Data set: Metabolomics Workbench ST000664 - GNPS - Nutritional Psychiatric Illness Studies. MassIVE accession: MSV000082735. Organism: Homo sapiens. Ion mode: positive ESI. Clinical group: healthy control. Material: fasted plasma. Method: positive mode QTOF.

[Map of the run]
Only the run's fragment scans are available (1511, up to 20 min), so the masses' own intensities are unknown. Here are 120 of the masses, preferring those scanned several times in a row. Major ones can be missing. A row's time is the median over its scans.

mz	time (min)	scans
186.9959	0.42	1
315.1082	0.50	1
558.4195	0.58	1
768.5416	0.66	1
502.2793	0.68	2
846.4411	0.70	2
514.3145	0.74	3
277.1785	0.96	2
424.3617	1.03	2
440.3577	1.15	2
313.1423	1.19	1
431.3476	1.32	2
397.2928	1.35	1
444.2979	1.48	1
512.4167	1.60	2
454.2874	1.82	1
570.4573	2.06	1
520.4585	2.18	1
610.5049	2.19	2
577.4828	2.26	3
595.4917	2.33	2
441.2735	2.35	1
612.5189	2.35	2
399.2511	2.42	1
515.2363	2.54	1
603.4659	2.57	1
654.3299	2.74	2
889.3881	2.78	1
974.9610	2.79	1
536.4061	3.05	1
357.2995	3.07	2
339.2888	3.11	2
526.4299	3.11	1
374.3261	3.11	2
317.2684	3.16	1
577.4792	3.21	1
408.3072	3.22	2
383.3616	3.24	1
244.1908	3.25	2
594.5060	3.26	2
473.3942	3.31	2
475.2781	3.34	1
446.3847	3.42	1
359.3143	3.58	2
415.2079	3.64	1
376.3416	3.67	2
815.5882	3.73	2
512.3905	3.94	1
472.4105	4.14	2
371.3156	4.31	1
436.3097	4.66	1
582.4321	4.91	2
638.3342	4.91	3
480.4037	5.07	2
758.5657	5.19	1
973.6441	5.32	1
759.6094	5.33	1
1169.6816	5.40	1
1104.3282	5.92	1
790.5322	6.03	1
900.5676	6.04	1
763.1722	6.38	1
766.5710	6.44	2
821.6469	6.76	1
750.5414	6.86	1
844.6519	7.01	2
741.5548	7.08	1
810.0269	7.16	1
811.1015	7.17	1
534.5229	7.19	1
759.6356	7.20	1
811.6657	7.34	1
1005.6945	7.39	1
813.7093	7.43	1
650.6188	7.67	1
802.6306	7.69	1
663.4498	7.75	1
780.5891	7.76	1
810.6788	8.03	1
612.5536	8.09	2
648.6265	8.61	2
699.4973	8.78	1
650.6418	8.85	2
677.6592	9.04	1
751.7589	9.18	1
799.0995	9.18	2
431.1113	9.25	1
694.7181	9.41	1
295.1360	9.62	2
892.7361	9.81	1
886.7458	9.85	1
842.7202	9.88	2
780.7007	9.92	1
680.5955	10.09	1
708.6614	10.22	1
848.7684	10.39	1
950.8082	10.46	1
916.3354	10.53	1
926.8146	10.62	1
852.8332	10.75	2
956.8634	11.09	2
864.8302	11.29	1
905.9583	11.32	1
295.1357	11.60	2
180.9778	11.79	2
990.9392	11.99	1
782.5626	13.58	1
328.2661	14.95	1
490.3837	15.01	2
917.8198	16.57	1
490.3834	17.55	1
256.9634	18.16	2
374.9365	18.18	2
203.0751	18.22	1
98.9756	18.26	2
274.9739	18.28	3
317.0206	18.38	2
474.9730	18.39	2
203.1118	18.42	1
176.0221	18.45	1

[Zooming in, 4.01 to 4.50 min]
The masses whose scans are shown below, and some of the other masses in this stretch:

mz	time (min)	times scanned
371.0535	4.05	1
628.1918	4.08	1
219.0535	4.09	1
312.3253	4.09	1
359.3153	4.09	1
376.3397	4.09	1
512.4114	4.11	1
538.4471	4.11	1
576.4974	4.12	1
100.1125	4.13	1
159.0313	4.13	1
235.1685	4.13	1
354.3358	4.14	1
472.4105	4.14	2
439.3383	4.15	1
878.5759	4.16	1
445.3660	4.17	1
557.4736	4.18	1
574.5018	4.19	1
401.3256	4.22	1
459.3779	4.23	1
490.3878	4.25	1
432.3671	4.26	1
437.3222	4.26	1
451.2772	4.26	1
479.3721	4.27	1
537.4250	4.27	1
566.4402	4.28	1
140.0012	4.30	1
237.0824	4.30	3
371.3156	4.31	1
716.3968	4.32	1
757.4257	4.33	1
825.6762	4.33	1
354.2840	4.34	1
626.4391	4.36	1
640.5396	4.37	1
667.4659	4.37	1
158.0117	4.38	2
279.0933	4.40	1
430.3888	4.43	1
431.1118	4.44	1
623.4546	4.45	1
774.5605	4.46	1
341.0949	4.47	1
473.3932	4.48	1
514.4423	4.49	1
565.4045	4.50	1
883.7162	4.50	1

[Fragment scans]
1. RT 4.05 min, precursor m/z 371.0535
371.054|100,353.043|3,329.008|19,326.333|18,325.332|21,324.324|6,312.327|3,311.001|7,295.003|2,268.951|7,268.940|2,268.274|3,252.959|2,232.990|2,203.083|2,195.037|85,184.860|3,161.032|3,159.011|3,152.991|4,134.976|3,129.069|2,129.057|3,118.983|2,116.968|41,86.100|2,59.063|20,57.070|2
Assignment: Likely metal adduct ion. A better scan would help confirm this. Estimated probability 0.76.

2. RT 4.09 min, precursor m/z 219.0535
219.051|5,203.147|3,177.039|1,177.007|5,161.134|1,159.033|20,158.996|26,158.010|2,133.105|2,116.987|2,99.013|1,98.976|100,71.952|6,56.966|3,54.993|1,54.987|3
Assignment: Likely metal adduct ion. Estimated probability 0.60.

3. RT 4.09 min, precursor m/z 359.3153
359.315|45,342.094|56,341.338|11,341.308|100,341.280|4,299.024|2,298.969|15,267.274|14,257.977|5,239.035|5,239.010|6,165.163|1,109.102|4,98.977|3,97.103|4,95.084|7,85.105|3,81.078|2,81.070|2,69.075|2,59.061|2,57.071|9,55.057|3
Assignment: Ion formula C21H43O4+; adduct and structure open. This ion alone may not settle the call.

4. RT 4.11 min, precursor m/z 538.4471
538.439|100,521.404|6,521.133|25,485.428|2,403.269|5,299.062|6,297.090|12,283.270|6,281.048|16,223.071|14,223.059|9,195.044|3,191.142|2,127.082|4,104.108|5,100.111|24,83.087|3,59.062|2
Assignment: By mass alone: 104.108 C5H14NO+, 100.111 C6H14N+. Often a marker: 104.108 (choline); isomers are possible.

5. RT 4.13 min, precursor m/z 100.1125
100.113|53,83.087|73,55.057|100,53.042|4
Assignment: Ion formula C6H14N+; adduct and structure open.

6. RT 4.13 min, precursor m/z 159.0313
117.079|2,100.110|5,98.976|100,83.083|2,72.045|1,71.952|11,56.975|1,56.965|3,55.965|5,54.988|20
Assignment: Likely inorganic or metal-containing ion. Estimated probability 0.80.

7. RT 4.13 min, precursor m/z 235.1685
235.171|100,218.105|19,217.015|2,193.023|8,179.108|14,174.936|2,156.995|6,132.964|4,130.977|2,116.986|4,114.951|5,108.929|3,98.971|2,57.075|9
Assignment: Tentative composition C15H23O2+.

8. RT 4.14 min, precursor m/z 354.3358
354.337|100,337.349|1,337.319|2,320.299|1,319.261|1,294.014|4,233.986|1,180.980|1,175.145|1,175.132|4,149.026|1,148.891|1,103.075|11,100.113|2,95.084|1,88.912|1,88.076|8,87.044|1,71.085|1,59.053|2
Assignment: Ion formula C22H44NO2+; adduct and structure open. A better scan would help confirm this. Estimated probability 0.96.
Possible structures for C22H43NO2 [M+H]+ (probability):
1-morpholin-4-yloctadecan-1-one, CCCCCCCCCCCCCCCCCC(=O)N1CCOCC1, p=15%
other, p=85%

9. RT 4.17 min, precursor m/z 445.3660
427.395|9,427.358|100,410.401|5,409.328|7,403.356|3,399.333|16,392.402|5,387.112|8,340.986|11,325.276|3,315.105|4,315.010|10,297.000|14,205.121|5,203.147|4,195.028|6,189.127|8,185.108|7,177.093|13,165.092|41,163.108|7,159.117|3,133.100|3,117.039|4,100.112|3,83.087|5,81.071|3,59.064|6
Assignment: Fragments: 427.358 C29H47O2+, 189.127 C13H17O+, 165.092 C10H13O2+, 83.087 C6H11+. Tentative composition C29H49O3+. Estimated probability 0.88.

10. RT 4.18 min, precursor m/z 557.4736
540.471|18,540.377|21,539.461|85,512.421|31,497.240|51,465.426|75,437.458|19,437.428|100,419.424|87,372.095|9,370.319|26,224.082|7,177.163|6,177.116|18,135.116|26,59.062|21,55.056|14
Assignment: Tentative composition C33H65O6+. This ion alone may not settle the call.

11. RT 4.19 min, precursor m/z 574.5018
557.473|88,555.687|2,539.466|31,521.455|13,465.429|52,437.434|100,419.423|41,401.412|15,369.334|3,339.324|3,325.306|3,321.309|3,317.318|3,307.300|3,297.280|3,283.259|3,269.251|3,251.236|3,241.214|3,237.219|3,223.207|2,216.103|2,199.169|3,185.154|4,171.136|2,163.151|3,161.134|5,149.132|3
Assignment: Fragments: 539.466 C33H63O5+, 521.455 C33H61O4+, 465.429 C30H57O3+, 437.434 C29H57O2+. Ion C33H68NO6+, likely [M+NH4]+ of C33H64O6; structure open. Estimated probability 0.84. Likely class: Fatty Acyls.

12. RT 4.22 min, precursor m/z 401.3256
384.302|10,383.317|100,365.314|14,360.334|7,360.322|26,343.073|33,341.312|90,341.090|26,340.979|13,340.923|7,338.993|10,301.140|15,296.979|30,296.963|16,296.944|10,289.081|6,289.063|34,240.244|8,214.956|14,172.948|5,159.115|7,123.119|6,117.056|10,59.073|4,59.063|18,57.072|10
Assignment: Ion formula C23H45O5+; adduct and structure open. A better scan would help confirm this.

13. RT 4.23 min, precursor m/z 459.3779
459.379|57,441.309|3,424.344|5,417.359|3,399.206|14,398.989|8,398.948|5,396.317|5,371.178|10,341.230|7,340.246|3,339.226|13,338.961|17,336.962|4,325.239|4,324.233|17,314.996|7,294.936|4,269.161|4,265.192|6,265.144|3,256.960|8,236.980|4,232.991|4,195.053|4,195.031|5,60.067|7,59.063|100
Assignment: Tentative composition C25H51N2O5+. This ion alone may not settle the call.

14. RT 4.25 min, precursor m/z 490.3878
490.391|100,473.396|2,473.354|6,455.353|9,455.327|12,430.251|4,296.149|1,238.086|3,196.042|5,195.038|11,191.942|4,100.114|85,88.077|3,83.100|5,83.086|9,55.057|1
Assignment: Tentative composition C30H52NO4+. A better scan would help confirm this.

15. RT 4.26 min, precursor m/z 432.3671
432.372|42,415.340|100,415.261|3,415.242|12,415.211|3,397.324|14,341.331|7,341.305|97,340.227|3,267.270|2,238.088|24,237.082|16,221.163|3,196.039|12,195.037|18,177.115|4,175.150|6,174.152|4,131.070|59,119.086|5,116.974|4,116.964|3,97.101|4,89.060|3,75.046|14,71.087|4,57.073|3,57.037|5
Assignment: Ion formula C24H50NO5+; adduct and structure open.

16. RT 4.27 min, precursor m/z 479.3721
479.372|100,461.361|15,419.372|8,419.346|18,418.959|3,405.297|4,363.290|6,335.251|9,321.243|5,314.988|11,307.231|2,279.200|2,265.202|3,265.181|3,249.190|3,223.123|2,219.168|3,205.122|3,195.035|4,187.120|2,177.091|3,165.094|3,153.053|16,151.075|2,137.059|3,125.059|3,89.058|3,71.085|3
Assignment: Tentative composition C29H51O5+.

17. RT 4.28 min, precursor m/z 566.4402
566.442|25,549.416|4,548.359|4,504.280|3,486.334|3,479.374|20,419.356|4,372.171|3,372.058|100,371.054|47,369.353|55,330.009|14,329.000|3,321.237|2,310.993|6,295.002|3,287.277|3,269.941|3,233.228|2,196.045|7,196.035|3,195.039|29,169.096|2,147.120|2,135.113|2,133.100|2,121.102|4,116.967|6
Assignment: Tentative composition C33H60NO6+. A better scan would help confirm this. Some main peaks are unassigned, so the spectrum may be mixed.

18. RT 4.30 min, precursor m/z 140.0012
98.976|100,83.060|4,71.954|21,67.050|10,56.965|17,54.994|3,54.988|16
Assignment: Likely inorganic or metal-containing ion. Estimated probability 0.80.

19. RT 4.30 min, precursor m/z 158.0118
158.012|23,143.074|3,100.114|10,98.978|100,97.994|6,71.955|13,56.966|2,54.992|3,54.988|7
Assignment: Likely inorganic or metal-containing ion. Estimated probability 0.80.

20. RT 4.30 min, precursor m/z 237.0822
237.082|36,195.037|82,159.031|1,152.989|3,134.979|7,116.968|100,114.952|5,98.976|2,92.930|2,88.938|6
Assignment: Likely inorganic or metal-containing ion. Estimated probability 0.93.

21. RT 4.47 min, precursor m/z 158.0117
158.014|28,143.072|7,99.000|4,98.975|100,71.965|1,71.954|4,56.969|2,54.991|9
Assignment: Likely inorganic or metal-containing ion. Estimated probability 0.80.

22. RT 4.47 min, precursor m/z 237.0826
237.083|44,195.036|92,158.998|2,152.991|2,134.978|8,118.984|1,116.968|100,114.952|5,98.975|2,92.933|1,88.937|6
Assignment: Likely inorganic or metal-containing ion. Estimated probability 0.93.

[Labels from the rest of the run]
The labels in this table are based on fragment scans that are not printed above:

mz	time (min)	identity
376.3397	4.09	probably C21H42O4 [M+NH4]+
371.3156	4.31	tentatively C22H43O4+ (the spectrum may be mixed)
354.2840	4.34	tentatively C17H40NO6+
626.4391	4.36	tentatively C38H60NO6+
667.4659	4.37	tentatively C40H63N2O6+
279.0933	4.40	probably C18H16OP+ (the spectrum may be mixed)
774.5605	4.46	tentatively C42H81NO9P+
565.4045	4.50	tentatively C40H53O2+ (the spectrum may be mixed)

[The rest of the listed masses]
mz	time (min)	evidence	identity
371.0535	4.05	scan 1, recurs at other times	probably a metal adduct ion (perhaps background, or a peak's tail)
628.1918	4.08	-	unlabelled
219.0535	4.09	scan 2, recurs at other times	probably a metal adduct ion (perhaps background, or a peak's tail)
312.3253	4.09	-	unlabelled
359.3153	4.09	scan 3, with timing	probably [M+H]+ of the molecule that gives 376.3397 (C21H42O4)
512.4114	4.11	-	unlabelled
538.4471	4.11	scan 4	unlabelled
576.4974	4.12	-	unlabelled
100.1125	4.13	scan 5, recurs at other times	probably C6H14N+ (perhaps background, or a peak's tail)
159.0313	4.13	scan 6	probably an inorganic or metal-containing ion
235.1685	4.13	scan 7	tentatively C15H23O2+
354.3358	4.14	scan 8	probably C22H44NO2+
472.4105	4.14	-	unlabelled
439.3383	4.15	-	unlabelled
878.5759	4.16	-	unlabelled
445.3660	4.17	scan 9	tentatively C29H49O3+
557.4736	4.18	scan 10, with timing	probably [M+H]+ of the molecule that gives 574.5018 (C33H64O6)
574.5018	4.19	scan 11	probably C33H64O6 [M+NH4]+
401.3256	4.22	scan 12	probably C23H45O5+
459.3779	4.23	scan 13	tentatively C25H51N2O5+
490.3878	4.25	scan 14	tentatively C30H52NO4+
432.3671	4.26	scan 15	probably C24H50NO5+
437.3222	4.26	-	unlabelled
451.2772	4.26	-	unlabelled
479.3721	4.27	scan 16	tentatively C29H51O5+
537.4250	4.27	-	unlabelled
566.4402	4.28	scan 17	tentatively C33H60NO6+ (the spectrum may be mixed)
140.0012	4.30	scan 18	probably an inorganic or metal-containing ion
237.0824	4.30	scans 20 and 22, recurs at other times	probably an inorganic or metal-containing ion (perhaps background, or a peak's tail)
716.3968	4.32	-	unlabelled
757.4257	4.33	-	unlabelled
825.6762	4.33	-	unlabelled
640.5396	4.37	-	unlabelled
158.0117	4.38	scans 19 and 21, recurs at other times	probably an inorganic or metal-containing ion (perhaps background, or a peak's tail)
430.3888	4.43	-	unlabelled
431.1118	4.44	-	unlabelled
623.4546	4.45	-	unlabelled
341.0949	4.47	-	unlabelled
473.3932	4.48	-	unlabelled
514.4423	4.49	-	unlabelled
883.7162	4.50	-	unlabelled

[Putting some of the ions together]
- At 4.09 min, 2 masses probably come from one molecule, C21H42O4: 376.3397 [M+NH4]+ and 359.3153 [M+H]+.
- At 4.19 min, 2 masses probably come from one molecule, C33H64O6: 574.5018 [M+NH4]+ and 557.4736 [M+H]+.